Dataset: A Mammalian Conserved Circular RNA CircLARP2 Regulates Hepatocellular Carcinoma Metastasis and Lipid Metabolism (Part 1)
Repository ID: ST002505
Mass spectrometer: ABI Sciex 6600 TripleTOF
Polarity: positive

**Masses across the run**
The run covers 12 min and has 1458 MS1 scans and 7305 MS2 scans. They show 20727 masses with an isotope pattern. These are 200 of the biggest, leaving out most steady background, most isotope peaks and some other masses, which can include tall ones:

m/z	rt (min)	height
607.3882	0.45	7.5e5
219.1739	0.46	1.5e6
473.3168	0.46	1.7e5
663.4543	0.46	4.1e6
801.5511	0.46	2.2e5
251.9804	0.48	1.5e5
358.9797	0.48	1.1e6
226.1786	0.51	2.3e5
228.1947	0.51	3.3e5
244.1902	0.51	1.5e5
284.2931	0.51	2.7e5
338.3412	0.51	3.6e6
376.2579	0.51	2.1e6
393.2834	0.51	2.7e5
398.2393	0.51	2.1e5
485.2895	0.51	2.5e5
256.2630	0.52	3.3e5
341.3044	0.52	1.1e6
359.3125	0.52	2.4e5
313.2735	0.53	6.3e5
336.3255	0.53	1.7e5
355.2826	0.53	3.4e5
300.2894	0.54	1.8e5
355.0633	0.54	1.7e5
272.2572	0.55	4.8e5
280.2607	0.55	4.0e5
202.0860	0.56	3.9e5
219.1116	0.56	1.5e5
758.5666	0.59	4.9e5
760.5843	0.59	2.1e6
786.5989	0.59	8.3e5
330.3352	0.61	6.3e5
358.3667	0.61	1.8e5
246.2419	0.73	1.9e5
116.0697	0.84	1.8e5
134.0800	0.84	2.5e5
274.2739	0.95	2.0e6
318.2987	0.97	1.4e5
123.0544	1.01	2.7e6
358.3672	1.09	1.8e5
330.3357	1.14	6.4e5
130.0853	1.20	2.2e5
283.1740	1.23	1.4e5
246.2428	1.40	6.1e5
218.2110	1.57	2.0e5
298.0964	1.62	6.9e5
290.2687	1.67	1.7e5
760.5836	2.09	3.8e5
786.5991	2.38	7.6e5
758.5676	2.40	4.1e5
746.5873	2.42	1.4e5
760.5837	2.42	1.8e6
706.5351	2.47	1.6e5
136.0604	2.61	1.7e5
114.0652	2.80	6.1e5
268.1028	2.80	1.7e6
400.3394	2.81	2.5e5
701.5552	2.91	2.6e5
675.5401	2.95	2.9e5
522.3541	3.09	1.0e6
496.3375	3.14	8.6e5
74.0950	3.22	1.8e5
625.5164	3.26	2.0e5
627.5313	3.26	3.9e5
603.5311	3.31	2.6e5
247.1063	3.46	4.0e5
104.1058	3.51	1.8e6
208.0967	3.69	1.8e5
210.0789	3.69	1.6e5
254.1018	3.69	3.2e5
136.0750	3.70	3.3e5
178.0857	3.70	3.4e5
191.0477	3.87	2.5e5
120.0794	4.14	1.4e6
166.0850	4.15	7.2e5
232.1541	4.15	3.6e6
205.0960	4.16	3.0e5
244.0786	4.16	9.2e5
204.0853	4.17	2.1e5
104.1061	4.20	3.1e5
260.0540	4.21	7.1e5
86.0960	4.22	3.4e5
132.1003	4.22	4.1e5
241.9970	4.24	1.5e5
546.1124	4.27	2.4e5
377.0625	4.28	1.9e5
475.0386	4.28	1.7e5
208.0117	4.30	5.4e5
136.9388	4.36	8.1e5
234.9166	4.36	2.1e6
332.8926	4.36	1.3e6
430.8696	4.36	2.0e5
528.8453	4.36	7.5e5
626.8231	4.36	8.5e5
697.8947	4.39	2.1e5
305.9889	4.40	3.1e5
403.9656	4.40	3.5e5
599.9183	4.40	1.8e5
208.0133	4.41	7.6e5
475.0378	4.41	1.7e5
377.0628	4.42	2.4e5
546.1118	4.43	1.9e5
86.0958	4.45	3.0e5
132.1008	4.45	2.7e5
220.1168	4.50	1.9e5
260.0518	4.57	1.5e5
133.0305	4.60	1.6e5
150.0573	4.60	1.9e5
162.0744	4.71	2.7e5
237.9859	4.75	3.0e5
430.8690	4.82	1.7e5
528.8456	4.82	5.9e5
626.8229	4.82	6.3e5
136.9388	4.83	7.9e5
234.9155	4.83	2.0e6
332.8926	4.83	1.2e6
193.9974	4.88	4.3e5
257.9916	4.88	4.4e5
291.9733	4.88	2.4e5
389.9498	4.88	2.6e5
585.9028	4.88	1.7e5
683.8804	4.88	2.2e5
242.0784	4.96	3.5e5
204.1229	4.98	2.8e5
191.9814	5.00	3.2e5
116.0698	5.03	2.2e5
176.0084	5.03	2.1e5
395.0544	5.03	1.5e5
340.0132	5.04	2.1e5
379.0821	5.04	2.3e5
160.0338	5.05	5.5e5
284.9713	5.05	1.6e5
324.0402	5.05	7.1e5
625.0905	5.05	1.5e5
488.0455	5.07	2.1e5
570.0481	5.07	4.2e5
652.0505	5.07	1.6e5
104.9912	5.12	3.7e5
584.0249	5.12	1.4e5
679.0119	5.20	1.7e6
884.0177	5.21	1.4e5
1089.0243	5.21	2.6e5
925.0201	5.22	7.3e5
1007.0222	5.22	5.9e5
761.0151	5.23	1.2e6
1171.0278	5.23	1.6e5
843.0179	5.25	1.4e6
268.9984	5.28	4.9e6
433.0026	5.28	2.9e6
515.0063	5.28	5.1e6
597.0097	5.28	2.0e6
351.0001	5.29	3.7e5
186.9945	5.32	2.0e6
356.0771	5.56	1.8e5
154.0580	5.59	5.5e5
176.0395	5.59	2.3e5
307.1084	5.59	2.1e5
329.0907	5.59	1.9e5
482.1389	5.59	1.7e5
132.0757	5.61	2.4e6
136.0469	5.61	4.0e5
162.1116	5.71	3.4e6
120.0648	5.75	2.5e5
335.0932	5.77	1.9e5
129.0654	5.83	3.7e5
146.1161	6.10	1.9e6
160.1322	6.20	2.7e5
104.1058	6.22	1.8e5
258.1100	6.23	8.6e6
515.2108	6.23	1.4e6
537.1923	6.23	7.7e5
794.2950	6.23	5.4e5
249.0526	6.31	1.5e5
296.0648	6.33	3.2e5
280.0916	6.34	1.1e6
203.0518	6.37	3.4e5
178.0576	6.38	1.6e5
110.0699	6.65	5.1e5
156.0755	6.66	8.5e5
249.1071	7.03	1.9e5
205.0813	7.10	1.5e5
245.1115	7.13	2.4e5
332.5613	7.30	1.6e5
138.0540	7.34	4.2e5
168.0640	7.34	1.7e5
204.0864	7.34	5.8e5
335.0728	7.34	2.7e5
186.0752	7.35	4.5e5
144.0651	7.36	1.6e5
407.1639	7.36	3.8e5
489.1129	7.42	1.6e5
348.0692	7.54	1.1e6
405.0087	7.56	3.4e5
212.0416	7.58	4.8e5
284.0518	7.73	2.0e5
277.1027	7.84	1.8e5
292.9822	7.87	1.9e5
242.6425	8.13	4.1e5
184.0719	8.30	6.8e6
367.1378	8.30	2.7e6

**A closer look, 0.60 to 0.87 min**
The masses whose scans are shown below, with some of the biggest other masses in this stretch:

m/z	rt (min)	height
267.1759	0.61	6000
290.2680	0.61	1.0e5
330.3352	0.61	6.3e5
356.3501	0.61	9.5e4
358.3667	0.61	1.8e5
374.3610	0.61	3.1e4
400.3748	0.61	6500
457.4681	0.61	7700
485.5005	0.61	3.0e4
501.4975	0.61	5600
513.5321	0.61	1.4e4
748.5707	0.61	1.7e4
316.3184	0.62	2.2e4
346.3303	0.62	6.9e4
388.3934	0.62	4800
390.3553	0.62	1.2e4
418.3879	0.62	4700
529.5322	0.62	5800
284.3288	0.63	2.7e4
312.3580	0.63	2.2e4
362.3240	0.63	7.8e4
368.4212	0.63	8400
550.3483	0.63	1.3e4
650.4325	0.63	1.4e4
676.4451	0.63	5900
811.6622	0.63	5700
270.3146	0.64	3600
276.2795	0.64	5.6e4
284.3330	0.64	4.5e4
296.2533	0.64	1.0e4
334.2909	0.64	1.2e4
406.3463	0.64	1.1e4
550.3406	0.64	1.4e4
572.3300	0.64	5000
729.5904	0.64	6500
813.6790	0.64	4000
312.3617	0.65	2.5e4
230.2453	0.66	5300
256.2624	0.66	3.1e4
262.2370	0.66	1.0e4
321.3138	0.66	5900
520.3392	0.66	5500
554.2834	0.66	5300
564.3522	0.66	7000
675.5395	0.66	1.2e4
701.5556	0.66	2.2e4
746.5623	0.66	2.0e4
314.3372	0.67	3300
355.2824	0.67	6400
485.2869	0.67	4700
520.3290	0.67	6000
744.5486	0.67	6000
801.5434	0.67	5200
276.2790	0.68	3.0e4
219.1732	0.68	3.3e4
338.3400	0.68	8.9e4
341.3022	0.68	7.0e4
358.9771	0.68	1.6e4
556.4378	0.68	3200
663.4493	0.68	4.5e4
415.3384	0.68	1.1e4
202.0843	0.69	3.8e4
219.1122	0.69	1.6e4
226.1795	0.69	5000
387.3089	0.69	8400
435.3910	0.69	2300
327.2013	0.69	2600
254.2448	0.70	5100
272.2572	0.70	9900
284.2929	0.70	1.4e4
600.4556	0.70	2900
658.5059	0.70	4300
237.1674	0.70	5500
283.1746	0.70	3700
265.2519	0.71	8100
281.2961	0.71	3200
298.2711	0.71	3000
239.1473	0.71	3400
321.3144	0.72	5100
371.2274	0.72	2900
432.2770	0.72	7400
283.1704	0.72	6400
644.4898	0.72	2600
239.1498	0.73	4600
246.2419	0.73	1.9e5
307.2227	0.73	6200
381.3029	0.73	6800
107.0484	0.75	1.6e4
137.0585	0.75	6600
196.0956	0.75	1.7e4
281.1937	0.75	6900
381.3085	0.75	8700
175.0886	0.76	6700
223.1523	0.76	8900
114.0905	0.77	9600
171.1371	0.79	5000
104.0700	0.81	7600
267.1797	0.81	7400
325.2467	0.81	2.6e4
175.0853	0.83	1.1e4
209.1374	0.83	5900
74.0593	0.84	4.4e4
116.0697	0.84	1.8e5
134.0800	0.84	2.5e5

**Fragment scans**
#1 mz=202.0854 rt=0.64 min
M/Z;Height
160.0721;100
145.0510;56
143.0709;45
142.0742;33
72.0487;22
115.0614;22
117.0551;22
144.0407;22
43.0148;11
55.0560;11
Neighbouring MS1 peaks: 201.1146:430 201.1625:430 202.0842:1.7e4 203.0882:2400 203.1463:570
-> Ion formula C12H12NO2+; adduct and structure open. This scan alone may not settle the call. Some main peaks are unassigned, so the spectrum may be mixed.

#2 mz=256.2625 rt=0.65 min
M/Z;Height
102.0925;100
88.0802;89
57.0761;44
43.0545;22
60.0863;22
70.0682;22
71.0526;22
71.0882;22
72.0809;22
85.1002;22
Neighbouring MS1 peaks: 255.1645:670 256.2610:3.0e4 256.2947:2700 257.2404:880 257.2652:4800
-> Low-mass fragments fit 102.0925 C5H12NO+, 85.1002 C6H13+, 72.0809 C4H10N+, 43.0545 C3H7+. Formula: undetermined. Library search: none.

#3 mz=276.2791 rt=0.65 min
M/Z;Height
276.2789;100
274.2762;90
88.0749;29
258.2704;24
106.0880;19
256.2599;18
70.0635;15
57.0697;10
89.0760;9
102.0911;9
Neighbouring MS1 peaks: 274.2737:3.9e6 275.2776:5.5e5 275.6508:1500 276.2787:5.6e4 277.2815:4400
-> Low-mass fragments fit 57.0697 C4H9+. Formula: undetermined. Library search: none.

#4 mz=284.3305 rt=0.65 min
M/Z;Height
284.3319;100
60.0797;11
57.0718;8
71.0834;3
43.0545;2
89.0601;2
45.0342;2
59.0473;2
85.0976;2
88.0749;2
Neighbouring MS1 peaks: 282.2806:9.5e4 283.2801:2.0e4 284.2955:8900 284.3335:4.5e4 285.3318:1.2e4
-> Best ion formula, uncertain: C19H42N+.

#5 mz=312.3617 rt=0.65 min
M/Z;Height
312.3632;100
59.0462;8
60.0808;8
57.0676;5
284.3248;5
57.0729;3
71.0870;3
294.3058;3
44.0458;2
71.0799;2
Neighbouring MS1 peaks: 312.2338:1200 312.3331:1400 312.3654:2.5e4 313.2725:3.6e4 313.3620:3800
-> Best ion formula, uncertain: C21H46N+.

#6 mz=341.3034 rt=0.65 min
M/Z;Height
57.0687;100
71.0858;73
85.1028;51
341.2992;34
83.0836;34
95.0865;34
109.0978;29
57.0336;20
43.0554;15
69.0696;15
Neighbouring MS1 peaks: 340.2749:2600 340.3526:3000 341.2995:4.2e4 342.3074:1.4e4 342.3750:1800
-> A weak lead: MG 18:0, C21H42O4, [M+H-H2O]+. (p = 0.53).
Fragment ions: 43.0554 C3H7+; 57.0336 C3H5O+; 57.0687 C4H9+; 69.0696 C5H9+; 71.0858 C5H11+; 95.0865 C7H11+

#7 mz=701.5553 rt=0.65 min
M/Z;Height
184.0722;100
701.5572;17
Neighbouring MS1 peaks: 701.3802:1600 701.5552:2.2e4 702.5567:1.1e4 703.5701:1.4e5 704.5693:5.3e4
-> Ion C39H78N2O6P+, likely [M+H]+ of C39H77N2O6P; structure open. (p = 1.00).
Fragment ions: 184.0722 C5H15NO4P+; 701.5572 C39H78N2O6P+ (precursor)

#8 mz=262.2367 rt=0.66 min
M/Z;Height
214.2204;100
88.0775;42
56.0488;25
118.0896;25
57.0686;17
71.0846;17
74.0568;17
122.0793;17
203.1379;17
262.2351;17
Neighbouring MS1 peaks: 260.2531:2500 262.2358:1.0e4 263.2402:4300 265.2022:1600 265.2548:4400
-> Low-mass fragments fit 71.0846 C5H11+, 57.0686 C4H9+, 56.0488 C3H6N+. Formula: undetermined. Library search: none.

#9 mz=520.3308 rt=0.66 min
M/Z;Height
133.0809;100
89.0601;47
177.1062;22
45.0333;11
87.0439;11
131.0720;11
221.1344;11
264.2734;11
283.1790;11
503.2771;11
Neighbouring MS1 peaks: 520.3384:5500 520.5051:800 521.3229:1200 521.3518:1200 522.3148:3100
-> Ion formula C22H50NO12+; adduct and structure open. This scan alone may not settle the call. Some main peaks are unassigned, so the spectrum may be mixed.

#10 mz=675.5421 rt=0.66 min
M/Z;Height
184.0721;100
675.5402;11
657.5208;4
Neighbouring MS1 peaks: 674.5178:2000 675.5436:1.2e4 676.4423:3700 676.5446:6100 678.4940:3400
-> Fragments are those of a sphingomyelin. Mass fits SM 32:1;O2, C37H75N2O6P, as [M+H]+. Sum composition; the individual chains are not resolved.
Fragment ions: 184.0721 C5H15NO4P+; 675.5402 C37H76N2O6P+ (precursor)

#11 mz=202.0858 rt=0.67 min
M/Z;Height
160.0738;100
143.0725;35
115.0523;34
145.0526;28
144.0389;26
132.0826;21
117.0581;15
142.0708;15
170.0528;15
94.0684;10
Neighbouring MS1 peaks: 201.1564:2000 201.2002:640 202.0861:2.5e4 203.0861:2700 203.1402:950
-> Ion formula C12H12NO2+; adduct and structure open. This scan alone may not settle the call. Some main peaks are unassigned, so the spectrum may be mixed.

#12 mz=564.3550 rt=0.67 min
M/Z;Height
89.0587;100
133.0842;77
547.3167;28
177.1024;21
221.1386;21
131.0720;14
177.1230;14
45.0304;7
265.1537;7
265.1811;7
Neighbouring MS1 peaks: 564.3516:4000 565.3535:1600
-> Likely dodecaethylene glycol, OCCOCCOCCOCCOCCOCCOCCOCCOCCOCCOCCOCCO or a close isomer (C24H50O13, [M+NH4]+).

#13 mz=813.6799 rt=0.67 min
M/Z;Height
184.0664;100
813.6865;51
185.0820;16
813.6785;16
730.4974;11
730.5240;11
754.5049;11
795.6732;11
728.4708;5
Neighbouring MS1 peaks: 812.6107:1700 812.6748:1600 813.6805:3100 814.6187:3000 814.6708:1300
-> Ion formula C47H94N2O6P+; adduct and structure open. This scan alone may not settle the call.

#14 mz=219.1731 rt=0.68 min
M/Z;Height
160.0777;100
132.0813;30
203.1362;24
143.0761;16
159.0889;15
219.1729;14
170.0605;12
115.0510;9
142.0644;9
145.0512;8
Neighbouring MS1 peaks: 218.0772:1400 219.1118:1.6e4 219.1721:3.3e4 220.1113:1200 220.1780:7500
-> Formula: undetermined. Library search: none.

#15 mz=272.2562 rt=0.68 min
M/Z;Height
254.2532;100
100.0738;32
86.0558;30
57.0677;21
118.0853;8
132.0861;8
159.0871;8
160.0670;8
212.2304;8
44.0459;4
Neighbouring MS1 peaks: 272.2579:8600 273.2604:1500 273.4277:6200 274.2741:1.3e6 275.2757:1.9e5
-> Ion formula C16H34NO2+; adduct and structure open. This scan alone may not settle the call. Some main peaks are unassigned, so the spectrum may be mixed.

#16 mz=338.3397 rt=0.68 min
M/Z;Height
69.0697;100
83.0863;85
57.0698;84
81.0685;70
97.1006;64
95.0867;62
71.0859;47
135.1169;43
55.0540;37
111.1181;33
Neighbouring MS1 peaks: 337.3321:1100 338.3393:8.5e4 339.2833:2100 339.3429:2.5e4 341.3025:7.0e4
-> A weak lead: FA 22:1 amide, C22H43NO, [M+H]+. (p = 0.50).
Fragment ions: 55.0540 C4H7+; 57.0698 C4H9+; 69.0697 C5H9+; 71.0859 C5H11+; 81.0685 C6H9+; 83.0863 C6H11+; 95.0867 C7H11+; 97.1006 C7H13+; 111.1181 C8H15+; 135.1169 C10H15+

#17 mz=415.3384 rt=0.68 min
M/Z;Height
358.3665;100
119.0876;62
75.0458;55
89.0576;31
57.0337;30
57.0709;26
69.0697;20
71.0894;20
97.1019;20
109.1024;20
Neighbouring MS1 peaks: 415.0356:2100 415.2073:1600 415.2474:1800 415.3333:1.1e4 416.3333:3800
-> Ion formula C24H47O5+; adduct and structure open. This scan alone may not settle the call. Some main peaks are unassigned, so the spectrum may be mixed.

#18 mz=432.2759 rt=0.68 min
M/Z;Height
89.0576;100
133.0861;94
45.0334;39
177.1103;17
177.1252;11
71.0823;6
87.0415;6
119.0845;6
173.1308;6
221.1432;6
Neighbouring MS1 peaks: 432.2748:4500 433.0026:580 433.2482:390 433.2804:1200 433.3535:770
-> Ion formula C18H42NO10+; adduct and structure open. (p = 1.00). Likely class: Organooxygen compounds.
Fragment ions: 45.0334 C2H5O+; 119.0845 C9H11+; 133.0861 C6H13O3+; 173.1308 C13H17+; 177.1103 C8H17O4+

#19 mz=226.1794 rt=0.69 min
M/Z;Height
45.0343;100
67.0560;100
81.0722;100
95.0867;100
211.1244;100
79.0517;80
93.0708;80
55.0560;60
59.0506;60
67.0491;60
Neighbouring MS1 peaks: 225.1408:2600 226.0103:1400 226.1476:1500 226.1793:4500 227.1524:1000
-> Ion formula C13H24NO2+; adduct and structure open. This scan alone may not settle the call. Some main peaks are unassigned, so the spectrum may be mixed. The spectrum may be mixed.

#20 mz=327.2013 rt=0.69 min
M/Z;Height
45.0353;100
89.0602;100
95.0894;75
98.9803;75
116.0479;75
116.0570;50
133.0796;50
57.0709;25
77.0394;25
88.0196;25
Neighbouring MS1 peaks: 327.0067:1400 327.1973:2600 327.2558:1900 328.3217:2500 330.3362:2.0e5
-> Best ion formula, uncertain: C14H31O8+. Some main peaks are unassigned, so the spectrum may be mixed.

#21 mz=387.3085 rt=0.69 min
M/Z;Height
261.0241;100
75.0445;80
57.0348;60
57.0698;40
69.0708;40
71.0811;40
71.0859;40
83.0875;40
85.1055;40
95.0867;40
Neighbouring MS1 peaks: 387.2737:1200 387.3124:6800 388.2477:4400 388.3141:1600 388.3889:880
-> Low-mass fragments fit 95.0867 C7H11+, 75.0445 C3H7O2+, 71.0859 C5H11+, 69.0708 C5H9+, 57.0698 C4H9+, 57.0348 C3H5O+. Formula: undetermined. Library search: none.

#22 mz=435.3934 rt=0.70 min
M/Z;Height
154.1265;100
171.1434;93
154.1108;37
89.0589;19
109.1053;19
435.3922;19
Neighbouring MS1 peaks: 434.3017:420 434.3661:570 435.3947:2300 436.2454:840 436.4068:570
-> Ion formula C27H51N2O2+; adduct and structure open. This scan alone may not settle the call. Some main peaks are unassigned, so the spectrum may be mixed.

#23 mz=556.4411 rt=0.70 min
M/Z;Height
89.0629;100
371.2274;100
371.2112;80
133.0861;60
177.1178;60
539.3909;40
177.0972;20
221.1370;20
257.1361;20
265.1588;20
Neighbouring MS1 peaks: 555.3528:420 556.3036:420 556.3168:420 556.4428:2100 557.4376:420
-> Best ion formula, uncertain: C28H62NO9+.

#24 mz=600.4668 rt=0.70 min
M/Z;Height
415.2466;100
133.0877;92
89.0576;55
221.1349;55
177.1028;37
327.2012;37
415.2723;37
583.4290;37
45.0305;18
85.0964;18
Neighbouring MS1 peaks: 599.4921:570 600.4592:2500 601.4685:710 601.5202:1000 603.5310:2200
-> Formula: undetermined. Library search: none.

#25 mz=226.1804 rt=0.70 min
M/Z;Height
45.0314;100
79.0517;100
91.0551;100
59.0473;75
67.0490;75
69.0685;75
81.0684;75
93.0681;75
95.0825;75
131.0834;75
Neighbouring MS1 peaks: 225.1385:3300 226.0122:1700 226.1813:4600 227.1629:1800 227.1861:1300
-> Ion formula C13H24NO2+; adduct and structure open. This scan alone may not settle the call. Some main peaks are unassigned, so the spectrum may be mixed.

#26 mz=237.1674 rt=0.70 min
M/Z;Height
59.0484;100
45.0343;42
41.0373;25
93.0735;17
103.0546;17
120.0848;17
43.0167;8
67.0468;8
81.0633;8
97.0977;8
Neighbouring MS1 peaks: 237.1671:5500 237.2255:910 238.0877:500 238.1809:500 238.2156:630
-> Best ion formula, uncertain: C11H25O5+. (p = 0.63).
Fragment ions: 41.0373 C3H5+; 43.0167 C2H3O+; 45.0343 C2H5O+; 59.0484 C3H7O+; 103.0546 C8H7+
Possible structures for C11H24O5 [M+H]+ (probability): 0.12 CC(O)COC(C)COC(C)COCCO; 0.03 CC(CO)OCC(C)OCC(C)OCCO (in silico); 0.85 not listed

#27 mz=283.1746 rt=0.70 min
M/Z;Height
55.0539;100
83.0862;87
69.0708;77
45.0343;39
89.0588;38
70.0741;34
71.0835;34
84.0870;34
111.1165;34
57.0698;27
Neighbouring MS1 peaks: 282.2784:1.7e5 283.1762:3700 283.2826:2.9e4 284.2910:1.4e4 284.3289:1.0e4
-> Low-mass fragments fit 111.1165 C8H15+, 89.0588 C4H9O2+, 83.0862 C6H11+, 69.0708 C5H9+, 57.0698 C4H9+, 55.0539 C4H7+, 45.0343 C2H5O+. Possible markers: 89.0588 (polyethylene glycol unit). Formula: undetermined. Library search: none. The spectrum may be mixed.

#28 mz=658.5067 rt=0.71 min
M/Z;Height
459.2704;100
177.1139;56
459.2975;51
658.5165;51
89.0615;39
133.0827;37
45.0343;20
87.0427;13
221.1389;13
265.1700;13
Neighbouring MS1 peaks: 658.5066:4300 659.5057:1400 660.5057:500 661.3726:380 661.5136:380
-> Low-mass fragments fit 87.0427 C4H7O2+, 45.0343 C2H5O+. Formula: undetermined. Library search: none.

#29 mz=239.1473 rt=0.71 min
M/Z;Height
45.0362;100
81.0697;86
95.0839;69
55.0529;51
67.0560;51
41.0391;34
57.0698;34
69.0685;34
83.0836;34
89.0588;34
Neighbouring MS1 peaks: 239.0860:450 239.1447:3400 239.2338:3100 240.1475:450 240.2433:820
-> Best ion formula, uncertain: C10H23O6+. This scan alone may not settle the call. The spectrum may be mixed.

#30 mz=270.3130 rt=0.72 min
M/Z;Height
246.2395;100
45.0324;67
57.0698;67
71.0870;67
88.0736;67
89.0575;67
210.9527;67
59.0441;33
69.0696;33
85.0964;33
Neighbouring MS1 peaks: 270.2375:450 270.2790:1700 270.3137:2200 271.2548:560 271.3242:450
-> Best ion formula, uncertain: C18H40N+. The call may need more than this one scan. Some main peaks are unassigned, so the spectrum may be mixed. The spectrum may be mixed.

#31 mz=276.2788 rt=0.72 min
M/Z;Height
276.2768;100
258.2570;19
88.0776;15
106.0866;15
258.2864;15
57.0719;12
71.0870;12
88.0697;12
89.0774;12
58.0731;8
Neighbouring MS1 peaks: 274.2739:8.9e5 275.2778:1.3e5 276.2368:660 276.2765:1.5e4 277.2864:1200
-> Formula: undetermined. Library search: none.

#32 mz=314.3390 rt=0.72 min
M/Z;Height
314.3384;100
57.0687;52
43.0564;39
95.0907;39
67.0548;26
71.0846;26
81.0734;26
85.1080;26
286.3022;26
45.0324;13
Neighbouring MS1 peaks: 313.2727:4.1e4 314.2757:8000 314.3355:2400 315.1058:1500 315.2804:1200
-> Low-mass fragments fit 71.0846 C5H11+, 67.0548 C5H7+, 57.0687 C4H9+, 45.0324 C2H5O+. Formula: undetermined. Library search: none.

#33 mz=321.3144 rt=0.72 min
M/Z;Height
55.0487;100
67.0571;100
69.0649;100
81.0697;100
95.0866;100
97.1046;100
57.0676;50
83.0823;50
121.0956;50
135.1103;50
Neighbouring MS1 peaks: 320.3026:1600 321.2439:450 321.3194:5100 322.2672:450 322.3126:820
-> Best ion formula, uncertain: C22H41O+. This ion alone may not settle the call. Some main peaks are unassigned, so the spectrum may be mixed.

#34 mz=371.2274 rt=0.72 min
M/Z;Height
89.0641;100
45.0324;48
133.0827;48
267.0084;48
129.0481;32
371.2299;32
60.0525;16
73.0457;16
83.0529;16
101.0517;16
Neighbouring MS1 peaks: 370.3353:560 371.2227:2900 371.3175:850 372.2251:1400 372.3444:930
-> Best ion formula, uncertain: C17H31N4O5+. The call may need more than this one scan. Some main peaks are unassigned, so the spectrum may be mixed.

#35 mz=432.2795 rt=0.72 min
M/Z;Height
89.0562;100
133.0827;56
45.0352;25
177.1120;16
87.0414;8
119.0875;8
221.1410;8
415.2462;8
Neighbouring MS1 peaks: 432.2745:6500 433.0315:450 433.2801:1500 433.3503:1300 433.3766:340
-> Ion formula C18H42NO10+; adduct and structure open. This scan alone may not settle the call. Some main peaks are unassigned, so the spectrum may be mixed.

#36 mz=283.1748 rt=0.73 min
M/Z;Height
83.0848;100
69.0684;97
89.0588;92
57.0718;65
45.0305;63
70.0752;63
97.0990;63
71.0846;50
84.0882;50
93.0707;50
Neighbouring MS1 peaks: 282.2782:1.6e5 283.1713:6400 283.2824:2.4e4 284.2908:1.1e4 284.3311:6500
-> Ion formula C12H27O7+; adduct and structure open. This scan alone may not settle the call. Some main peaks are unassigned, so the spectrum may be mixed.

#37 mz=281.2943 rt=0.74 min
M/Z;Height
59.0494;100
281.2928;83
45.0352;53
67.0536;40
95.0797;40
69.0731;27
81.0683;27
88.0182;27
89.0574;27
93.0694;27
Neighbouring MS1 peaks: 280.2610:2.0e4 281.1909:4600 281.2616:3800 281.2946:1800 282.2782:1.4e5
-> Low-mass fragments fit 59.0494 C3H7O+. Formula: undetermined. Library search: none. The spectrum may be mixed.

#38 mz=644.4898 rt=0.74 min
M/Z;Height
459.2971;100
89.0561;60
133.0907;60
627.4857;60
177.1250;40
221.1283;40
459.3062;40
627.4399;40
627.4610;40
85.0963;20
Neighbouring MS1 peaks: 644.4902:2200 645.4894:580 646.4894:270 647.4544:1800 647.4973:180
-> Best ion formula, uncertain: C32H70NO11+. This scan alone may not settle the call. Some main peaks are unassigned, so the spectrum may be mixed.

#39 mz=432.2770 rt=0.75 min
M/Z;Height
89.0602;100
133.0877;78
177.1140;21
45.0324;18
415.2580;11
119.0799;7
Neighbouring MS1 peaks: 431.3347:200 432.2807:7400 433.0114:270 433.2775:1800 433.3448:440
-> Ion formula C18H42NO10+; adduct and structure open. (p = 1.00).
Fragment ions: 45.0324 C2H5O+; 89.0602 C4H9O2+

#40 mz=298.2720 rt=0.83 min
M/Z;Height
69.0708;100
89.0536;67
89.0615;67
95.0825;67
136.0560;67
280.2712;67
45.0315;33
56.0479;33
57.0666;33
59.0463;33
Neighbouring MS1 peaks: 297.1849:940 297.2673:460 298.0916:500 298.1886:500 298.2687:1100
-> Best ion formula, uncertain: C18H36NO2+. This scan alone may not settle the call. Some main peaks are unassigned, so the spectrum may be mixed.

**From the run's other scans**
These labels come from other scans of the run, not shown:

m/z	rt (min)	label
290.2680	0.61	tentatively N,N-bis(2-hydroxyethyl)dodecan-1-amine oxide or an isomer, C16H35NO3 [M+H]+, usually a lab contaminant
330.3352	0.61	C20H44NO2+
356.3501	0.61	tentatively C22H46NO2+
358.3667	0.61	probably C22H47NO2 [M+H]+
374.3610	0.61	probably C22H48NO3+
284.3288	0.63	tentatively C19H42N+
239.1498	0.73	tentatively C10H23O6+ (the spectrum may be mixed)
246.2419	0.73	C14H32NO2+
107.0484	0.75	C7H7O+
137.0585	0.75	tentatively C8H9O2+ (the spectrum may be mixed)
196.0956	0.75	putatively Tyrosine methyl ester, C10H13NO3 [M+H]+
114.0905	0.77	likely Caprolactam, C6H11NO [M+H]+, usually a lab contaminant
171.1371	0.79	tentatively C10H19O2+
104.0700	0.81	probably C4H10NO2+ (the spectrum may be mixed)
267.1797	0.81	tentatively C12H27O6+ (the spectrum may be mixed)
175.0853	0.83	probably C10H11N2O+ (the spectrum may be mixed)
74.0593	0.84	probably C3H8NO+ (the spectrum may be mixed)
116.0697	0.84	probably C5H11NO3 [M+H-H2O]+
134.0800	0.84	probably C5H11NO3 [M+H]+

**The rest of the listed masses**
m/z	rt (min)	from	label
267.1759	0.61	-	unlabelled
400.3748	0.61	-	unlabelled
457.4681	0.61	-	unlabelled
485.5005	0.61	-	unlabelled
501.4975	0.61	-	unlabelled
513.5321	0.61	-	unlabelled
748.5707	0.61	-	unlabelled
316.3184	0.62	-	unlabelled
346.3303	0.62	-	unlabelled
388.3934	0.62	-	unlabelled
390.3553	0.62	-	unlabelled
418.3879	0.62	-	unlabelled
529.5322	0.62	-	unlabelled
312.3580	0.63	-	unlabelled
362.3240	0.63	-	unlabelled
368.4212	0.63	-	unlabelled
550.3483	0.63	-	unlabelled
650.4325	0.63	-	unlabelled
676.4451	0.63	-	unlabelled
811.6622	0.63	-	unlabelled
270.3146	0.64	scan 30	tentatively C18H40N+ (the spectrum may be mixed)
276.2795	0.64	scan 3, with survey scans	probably an isotope peak of 274.2737
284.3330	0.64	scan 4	tentatively C19H42N+
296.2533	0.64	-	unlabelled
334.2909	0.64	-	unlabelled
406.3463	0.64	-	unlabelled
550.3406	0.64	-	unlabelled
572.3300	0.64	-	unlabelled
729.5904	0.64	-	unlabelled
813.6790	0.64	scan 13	probably C47H94N2O6P+
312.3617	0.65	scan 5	tentatively C21H46N+
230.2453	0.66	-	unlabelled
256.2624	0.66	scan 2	unlabelled
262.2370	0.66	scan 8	unlabelled
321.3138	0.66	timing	probably [M+H-NH3]+ of the molecule that gives 338.3400 (tentatively FA 22:1 amide), usually a lab contaminant
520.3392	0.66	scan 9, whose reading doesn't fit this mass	unlabelled
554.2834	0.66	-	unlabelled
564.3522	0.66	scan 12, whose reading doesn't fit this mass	unlabelled
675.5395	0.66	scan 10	SM 32:1;O2, C37H75N2O6P [M+H]+
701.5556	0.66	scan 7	probably C39H77N2O6P [M+H]+
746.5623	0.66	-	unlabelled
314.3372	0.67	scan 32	unlabelled
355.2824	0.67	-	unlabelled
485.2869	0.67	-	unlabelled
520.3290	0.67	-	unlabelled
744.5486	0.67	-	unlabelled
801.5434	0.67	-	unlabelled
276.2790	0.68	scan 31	unlabelled
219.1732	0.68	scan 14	unlabelled
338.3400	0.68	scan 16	tentatively FA 22:1 amide, C22H43NO [M+H]+, usually a lab contaminant
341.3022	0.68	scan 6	tentatively MG 18:0, C21H42O4 [M+H-H2O]+
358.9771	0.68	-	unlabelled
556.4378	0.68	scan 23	tentatively C28H62NO9+
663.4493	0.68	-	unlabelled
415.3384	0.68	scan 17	probably C24H47O5+ (the spectrum may be mixed)
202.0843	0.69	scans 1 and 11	probably C12H12NO2+ (the spectrum may be mixed)
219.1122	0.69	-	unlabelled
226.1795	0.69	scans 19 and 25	probably C13H24NO2+ (the spectrum may be mixed)
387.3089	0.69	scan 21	unlabelled
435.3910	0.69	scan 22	probably C27H51N2O2+ (the spectrum may be mixed)
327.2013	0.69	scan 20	tentatively C14H31O8+ (the spectrum may be mixed)
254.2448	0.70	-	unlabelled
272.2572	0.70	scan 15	probably C16H34NO2+ (the spectrum may be mixed)
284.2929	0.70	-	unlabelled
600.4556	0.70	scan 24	unlabelled
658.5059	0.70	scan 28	unlabelled
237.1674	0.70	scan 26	tentatively C11H25O5+
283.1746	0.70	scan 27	unlabelled
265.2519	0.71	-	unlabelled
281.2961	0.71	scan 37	unlabelled
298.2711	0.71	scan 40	tentatively C18H36NO2+ (the spectrum may be mixed)
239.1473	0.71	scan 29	tentatively C10H23O6+ (the spectrum may be mixed)
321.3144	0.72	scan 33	tentatively C22H41O+ (the spectrum may be mixed)
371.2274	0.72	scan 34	tentatively C17H31N4O5+ (the spectrum may be mixed)
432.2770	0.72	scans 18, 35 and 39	C18H42NO10+
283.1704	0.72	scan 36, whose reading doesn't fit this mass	unlabelled
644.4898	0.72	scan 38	tentatively C32H70NO11+ (the spectrum may be mixed)
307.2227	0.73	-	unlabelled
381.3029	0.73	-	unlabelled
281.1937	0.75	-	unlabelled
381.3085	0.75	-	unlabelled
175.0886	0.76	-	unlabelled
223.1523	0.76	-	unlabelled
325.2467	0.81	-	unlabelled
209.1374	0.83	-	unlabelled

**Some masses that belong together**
- At 0.68 min, 2 masses probably come from one molecule, tentatively FA 22:1 amide (C22H43NO), usually a lab contaminant: 338.3400 [M+H]+ and 321.3138 [M+H-NH3]+.